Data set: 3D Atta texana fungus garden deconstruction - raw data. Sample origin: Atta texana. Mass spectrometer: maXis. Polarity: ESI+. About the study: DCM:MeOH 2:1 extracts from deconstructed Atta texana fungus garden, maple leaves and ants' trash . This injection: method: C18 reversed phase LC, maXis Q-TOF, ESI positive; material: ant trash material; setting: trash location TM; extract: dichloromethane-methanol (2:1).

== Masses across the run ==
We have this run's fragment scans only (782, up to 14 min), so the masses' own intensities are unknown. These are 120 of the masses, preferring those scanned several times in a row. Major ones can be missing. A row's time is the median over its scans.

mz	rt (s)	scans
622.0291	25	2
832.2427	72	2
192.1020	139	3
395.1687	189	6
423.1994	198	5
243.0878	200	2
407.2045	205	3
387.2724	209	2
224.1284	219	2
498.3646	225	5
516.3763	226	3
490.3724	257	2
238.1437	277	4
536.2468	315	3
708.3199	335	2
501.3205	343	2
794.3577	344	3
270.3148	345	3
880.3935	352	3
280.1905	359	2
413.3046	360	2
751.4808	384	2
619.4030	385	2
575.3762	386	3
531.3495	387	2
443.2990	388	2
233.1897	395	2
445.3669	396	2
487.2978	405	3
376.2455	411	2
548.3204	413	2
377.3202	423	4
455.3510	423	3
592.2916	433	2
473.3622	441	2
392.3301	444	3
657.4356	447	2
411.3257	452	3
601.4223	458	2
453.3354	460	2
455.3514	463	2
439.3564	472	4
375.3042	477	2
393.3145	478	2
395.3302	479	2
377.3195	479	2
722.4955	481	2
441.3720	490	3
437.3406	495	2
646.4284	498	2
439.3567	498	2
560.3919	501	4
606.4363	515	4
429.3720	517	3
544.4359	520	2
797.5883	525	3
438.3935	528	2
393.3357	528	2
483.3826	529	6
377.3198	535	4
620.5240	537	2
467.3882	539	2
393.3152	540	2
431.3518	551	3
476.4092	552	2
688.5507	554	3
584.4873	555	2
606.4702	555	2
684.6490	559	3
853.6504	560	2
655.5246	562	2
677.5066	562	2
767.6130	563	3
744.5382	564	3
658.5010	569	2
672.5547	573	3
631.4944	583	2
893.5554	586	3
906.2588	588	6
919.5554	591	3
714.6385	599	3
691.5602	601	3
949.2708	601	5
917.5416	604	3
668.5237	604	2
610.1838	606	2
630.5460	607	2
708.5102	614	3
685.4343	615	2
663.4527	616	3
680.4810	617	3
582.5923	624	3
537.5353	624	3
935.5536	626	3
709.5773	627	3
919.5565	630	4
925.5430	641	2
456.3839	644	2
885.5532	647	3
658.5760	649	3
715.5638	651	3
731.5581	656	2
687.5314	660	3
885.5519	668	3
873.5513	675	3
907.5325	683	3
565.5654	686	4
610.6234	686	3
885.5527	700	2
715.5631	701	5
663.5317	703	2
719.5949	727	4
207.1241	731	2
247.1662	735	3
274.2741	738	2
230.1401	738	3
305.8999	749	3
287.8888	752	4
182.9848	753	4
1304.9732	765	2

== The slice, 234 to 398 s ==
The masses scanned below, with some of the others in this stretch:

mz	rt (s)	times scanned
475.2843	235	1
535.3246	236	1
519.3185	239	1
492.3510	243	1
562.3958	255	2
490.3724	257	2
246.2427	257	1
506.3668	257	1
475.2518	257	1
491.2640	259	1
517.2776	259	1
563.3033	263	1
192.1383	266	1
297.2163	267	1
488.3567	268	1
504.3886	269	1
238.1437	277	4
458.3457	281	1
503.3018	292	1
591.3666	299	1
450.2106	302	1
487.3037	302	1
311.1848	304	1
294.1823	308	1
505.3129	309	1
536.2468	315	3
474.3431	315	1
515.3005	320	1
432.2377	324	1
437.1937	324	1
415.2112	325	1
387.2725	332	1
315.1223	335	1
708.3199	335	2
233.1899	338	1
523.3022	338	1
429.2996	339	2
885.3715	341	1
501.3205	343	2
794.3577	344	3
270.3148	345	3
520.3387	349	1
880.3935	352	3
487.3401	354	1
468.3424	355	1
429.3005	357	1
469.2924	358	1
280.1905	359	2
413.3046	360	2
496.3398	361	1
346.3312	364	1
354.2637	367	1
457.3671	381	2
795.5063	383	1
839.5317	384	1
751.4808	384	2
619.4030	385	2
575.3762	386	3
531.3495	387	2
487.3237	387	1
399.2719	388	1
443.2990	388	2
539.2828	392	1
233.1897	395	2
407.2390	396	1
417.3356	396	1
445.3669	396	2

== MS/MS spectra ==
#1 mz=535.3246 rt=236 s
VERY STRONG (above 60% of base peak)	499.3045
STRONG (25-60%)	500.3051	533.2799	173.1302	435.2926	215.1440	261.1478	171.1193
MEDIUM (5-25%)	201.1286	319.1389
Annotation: Tentative composition C30H47O8+.

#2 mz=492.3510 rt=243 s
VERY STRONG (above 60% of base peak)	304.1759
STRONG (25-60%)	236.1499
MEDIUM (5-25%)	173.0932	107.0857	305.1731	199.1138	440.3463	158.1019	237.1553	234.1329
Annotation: Tentative composition C25H50NO8+. A better scan would help confirm this.
Peaks: 107.0857 C8H11+; 234.1329 C10H20NO5+; 236.1499 C10H22NO5+; 304.1759 C14H26NO6+

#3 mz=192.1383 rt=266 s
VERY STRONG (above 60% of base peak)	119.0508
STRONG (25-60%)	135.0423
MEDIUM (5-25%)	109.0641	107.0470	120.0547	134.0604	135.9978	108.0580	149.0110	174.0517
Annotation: Composition C12H18NO+; not identified further. A better scan would help confirm this. Some main peaks are unassigned, so the spectrum may be mixed.

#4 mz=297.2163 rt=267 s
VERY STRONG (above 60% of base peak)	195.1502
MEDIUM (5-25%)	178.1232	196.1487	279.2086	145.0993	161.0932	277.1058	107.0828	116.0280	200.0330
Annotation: Ion C16H29N2O3+, likely [M+H]+ of C16H28N2O3; structure open.
Peaks: 178.1232 C11H16NO+; 195.1502 C11H19N2O+

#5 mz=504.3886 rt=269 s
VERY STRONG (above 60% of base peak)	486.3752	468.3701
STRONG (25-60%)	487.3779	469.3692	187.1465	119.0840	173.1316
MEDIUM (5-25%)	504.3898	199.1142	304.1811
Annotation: Tentative composition C27H54NO7+.

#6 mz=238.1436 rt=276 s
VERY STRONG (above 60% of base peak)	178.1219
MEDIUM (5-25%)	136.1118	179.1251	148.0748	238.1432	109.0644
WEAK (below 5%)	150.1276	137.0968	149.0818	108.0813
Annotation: Ion C13H20NO3+, likely [M+H]+ of C13H19NO3; structure open.
Peaks: 109.0644 C7H9O+; 136.1118 C9H14N+; 148.0748 C9H10NO+ loss of C4H10O2; 178.1219 C11H16NO+ loss of C2H4O2; 238.1432 precursor

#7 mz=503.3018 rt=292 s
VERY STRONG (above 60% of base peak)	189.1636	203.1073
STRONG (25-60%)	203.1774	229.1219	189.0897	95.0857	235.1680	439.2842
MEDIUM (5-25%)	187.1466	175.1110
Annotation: Tentative composition C29H43O7+.
Peaks: 95.0857 C7H11+; 175.1110 C12H15O+; 189.1636 C14H21+; 203.1073 C13H15O2+; 229.1219 C15H17O2+; 235.1680 C15H23O2+; 439.2842 C28H39O4+ loss of CH2O2 + H2O

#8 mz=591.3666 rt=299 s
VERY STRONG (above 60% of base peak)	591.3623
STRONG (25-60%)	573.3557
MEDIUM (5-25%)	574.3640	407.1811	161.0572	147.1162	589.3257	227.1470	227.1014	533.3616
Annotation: Neutral losses: H2O to 573.3557. Small ions: 147.1162 C11H15+.

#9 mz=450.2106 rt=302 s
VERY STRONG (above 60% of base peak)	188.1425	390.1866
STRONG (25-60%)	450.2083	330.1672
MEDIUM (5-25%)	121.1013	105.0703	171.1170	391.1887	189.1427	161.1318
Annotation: Small ions: 171.1170 C13H15+, 161.1318 C12H17+, 121.1013 C9H13+, 105.0703 C8H9+.

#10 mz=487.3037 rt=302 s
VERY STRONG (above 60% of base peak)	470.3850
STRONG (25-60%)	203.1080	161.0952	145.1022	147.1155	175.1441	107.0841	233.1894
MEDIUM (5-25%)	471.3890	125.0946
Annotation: Tentative composition C29H43O6+.

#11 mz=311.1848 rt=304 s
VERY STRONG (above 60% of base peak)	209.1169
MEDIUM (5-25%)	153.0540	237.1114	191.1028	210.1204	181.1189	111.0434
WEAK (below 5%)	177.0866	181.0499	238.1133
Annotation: Tentative composition C17H27O5+. A better scan would help confirm this.
Peaks: 111.0434 C6H7O2+; 153.0540 C8H9O3+; 209.1169 C12H17O3+; 237.1114 C13H17O4+ loss of C4H10O

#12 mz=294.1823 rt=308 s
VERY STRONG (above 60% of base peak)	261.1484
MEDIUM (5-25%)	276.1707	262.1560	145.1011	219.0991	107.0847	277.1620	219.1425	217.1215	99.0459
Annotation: Tentative composition C13H29NO4P+.
Peaks: 107.0847 C8H11+; 145.1011 C11H13+; 262.1560 C12H25NO3P+ loss of CH4O

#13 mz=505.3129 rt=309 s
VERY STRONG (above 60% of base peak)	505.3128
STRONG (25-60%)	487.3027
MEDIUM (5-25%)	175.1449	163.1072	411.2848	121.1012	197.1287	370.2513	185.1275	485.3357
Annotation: Tentative composition C27H46NaO7+.

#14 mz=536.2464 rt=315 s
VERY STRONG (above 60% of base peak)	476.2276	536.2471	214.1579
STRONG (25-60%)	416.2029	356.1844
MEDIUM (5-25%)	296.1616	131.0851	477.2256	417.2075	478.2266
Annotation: Neutral losses: C2H4O2 to 476.2276, C6H12O6 to 356.1844. Small ions: 131.0851 C10H11+.

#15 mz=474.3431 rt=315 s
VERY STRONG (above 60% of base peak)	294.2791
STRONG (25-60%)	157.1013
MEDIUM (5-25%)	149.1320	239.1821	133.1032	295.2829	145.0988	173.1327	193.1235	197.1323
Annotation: Tentative composition C25H48NO7+. A better scan would help confirm this.
Peaks: 149.1320 C11H17+; 157.1013 C12H13+; 173.1327 C13H17+; 197.1323 C15H17+; 294.2791 C19H36NO+

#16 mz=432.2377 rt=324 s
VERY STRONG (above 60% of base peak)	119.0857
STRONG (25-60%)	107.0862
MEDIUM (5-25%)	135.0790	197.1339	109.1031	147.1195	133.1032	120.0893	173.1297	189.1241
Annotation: Composition C24H34NO6+; not identified further. A better scan would help confirm this.
Peaks: 107.0862 C8H11+; 119.0857 C9H11+

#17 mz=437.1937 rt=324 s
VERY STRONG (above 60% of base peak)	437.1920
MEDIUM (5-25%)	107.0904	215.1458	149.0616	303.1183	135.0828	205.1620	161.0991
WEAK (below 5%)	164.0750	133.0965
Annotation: Tentative composition C24H30NaO6+. A better scan would help confirm this.

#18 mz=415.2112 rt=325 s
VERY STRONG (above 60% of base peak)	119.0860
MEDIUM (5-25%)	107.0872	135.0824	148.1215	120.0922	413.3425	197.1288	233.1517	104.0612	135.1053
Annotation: Ion C24H31O6+, likely [M+H]+ of C24H30O6; structure open.
Possible structures for C24H30O6 [M+H]+ (probability): Dimethyldibenzylidene sorbitol, Cc1ccc(C2OC3COC(c4ccc(C)c(C)c4)OC3C(C(O)CO)O2)cc1C (0.08); CCc1ccc(C2OC3COC(c4ccc(CC)cc4)OC3C(C(O)CO)O2)cc1 (0.04); none of these (0.88)
Peaks: 119.0860 C9H11+

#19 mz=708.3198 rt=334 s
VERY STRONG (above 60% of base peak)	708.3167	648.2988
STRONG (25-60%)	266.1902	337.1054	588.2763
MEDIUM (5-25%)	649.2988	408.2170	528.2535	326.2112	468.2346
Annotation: Neutral losses: C2H4O2 to 648.2988.

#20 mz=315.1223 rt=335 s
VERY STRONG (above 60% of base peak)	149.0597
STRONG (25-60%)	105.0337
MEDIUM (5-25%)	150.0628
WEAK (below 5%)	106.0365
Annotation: Likely Diethylene glycol dibenzoate, O=C(OCCOCCOC(=O)c1ccccc1)c1ccccc1 (C18H18O5, [M+H]+).
Possible structures for C18H18O5 [M+H]+ (probability): Diethylene glycol dibenzoate, O=C(OCCOCCOC(=O)c1ccccc1)c1ccccc1 (0.84); none of these (0.16)
Peaks: 105.0337 C7H5O+ benzoyl; 149.0597 C9H9O2+

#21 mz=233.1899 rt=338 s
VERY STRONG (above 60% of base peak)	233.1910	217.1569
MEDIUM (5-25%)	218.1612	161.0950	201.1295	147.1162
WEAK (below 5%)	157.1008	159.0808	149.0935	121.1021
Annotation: Composition C16H25O+; not identified further. A better scan would help confirm this.

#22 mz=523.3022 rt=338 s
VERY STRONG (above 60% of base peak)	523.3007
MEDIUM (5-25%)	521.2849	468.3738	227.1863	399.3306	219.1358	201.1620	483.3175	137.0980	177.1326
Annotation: Tentative composition C30H44NaO6+.

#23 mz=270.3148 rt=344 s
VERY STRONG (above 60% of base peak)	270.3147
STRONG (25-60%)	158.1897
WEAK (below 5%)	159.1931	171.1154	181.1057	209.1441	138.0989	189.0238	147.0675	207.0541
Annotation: Composition C18H40N+; not identified further. A better scan would help confirm this.
Peaks: 158.1897 C10H24N+; 270.3147 precursor

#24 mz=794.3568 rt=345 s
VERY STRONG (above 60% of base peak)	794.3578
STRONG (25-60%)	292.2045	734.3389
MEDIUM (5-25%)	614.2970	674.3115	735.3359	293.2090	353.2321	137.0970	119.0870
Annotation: Neutral losses: C2H4O2 to 734.3389, C6H12O6 to 614.2970.

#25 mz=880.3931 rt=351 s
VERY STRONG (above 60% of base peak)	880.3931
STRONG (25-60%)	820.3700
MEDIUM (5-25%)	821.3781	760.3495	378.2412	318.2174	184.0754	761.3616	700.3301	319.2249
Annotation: Neutral losses: C2H4O2 to 820.3700, C6H12O6 to 700.3301.

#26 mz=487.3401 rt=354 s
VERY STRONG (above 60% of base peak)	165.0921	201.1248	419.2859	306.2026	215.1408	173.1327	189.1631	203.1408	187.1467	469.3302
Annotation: Composition C30H47O5+; not identified further. A better scan would help confirm this.

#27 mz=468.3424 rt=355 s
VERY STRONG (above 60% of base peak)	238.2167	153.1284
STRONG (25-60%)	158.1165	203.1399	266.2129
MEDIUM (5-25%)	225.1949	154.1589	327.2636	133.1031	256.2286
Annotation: Tentative composition C25H46N3O5+. A better scan would help confirm this.
Possible structures for C25H45N3O5 [M+H]+ (probability): Beauveriolide VIII, CCCCCCC(C)C1CC(=O)NC(C(C)C)C(=O)NC(C)C(=O)NC(C(C)CC)C(=O)O1 (0.15); Beauverolide P, CCCCCCC(C)C1CC(=O)NC(C(C)C)C(=O)NC(C)C(=O)NC(CC(C)C)C(=O)O1 (0.11); none of these (0.74)
Peaks: 153.1284 C10H17O+; 154.1589 C10H20N+; 158.1165 C8H16NO2+; 203.1399 C9H19N2O3+; 225.1949 C13H25N2O+; 238.2167 C15H28NO+; 327.2636 C18H35N2O3+

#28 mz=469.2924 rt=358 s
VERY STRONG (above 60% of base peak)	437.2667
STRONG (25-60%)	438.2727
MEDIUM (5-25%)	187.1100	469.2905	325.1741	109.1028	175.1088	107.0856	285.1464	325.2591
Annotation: Neutral losses: CH4O to 437.2667. Small ions: 107.0856 C8H11+.

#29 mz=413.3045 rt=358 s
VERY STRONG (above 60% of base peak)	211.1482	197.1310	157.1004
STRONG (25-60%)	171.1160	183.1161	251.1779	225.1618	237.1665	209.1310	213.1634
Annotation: Composition C27H41O3+; not identified further.

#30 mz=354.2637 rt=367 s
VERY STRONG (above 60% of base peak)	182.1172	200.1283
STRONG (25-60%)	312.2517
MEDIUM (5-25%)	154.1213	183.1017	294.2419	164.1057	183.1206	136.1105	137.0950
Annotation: Composition C20H36NO4+; not identified further. A better scan would help confirm this.
Peaks: 182.1172 C10H16NO2+; 183.1017 C10H15O3+; 200.1283 C10H18NO3+; 294.2419 C18H32NO2+ loss of C2H4O2; 312.2517 C18H34NO3+ loss of C2H2O

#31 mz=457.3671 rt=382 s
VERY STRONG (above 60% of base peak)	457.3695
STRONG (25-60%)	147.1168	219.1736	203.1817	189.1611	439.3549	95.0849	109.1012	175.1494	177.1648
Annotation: Composition C30H49O3+; not identified further.

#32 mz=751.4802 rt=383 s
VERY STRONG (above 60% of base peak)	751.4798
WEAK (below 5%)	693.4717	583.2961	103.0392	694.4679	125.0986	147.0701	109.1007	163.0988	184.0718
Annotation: Small ions: 109.1007 C8H13+, 103.0392 C4H7O3+.

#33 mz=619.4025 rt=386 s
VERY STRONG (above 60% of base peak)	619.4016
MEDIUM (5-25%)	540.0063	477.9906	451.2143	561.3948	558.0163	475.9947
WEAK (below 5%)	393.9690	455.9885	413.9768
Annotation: Tentative composition C30H60NaO11+.

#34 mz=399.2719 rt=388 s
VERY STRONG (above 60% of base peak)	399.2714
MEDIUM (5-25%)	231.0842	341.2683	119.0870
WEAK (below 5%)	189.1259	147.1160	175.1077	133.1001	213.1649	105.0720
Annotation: Ion C20H40NaO6+, likely [M+Na]+ of C20H40O6; structure open. A better scan would help confirm this.
Possible structures for C20H40O6 [M+Na]+ (probability): 2-[2-[2-(2-dodecoxyethoxy)ethoxy]ethoxy]acetic acid, CCCCCCCCCCCCOCCOCCOCCOCC(=O)O (0.10); none of these (0.90)
Peaks: 147.1160 C11H15+; 231.0842 C8H16NaO6+; 341.2683 C20H37O4+; 399.2714 precursor

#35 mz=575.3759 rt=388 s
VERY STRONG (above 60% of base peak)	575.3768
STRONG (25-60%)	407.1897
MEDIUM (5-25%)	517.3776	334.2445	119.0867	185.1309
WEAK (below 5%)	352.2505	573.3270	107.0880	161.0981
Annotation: Ion C28H56NaO10+, likely [M+Na]+ of C28H56O10; structure open. A better scan would help confirm this.
Possible structures for C28H56O10 [M+Na]+ (probability): CCCCCCCCCCCCOCCOCCOCCOCCOCCOCCOCCOCC(=O)O (0.41); CCCCCCCCCCCCOC(=O)COCCOCCOCCOCCOCCOCCOCCO (in silico) (0.04); none of these (0.55)
Peaks: 407.1897 C16H32NaO10+; 575.3768 precursor

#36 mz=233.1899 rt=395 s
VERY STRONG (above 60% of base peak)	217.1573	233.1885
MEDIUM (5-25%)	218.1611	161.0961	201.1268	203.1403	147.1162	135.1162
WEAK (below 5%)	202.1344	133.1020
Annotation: Composition C16H25O+; not identified further. A better scan would help confirm this.

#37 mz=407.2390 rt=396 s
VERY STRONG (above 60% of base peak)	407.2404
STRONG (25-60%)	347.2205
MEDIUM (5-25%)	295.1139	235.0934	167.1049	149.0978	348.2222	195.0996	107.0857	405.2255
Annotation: Tentative composition C21H36NaO6+.
Peaks: 107.0857 C8H11+; 167.1049 C8H16NaO2+; 195.0996 C9H16NaO3+; 235.0934 C11H16NaO4+; 295.1139 C13H20NaO6+; 407.2404 precursor

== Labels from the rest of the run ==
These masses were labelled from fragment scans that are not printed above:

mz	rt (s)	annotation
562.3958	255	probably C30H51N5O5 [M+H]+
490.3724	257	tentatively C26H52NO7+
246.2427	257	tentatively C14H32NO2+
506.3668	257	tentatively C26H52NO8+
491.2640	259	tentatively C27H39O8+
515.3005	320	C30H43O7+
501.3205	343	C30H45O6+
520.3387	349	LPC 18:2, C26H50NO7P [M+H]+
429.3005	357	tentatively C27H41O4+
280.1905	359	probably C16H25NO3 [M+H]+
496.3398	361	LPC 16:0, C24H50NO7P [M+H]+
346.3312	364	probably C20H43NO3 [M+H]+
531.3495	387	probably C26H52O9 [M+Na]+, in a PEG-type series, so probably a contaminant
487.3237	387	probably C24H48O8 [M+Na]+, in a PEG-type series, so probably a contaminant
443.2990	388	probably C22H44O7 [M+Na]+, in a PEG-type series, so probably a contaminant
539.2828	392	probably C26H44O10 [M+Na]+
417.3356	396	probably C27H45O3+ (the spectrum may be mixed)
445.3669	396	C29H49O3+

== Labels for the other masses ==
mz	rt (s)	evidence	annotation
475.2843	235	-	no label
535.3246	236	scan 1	tentatively C30H47O8+
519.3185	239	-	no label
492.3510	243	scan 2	tentatively C25H50NO8+
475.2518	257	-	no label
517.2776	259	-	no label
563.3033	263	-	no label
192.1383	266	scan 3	probably C12H18NO+ (the spectrum may be mixed)
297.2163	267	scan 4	probably C16H28N2O3 [M+H]+
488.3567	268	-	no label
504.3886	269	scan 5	tentatively C27H54NO7+
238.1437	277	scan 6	probably C13H19NO3 [M+H]+
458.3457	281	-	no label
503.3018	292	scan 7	tentatively C29H43O7+
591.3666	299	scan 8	no label
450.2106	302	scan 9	no label
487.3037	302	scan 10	tentatively C29H43O6+
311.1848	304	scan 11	tentatively C17H27O5+
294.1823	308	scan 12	tentatively C13H29NO4P+
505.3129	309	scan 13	tentatively C27H46NaO7+
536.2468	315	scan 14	no label
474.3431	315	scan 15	tentatively C25H48NO7+
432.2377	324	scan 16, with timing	probably [M+NH4]+ of the molecule that gives 415.2112 (C24H30O6)
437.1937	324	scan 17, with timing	probably [M+Na]+ of the molecule that gives 415.2112 (C24H30O6)
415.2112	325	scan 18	probably C24H30O6 [M+H]+
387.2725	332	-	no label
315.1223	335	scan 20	likely Diethylene glycol dibenzoate, C18H18O5 [M+H]+, usually a lab contaminant
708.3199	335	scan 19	no label
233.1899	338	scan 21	probably C16H25O+
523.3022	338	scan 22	tentatively C30H44NaO6+
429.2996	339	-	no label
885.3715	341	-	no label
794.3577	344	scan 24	no label
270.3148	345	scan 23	probably C18H40N+
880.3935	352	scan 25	no label
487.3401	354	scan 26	probably C30H47O5+
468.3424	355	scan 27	tentatively C25H46N3O5+
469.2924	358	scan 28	no label
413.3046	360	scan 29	probably C27H41O3+
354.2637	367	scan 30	probably C20H36NO4+
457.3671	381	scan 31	probably C30H49O3+
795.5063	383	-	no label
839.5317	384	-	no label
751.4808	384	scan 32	no label
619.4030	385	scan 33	tentatively C30H60NaO11+, in a PEG-type series, so probably a contaminant
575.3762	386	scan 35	probably C28H56O10 [M+Na]+, in a PEG-type series, so probably a contaminant
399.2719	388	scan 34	probably C20H40O6 [M+Na]+, in a PEG-type series, so probably a contaminant
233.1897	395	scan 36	probably C16H25O+
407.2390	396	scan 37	tentatively C21H36NaO6+

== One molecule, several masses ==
- At 325 s, 3 masses probably come from one molecule, C24H30O6: 415.2112 [M+H]+, 437.1937 [M+Na]+ and 432.2377 [M+NH4]+.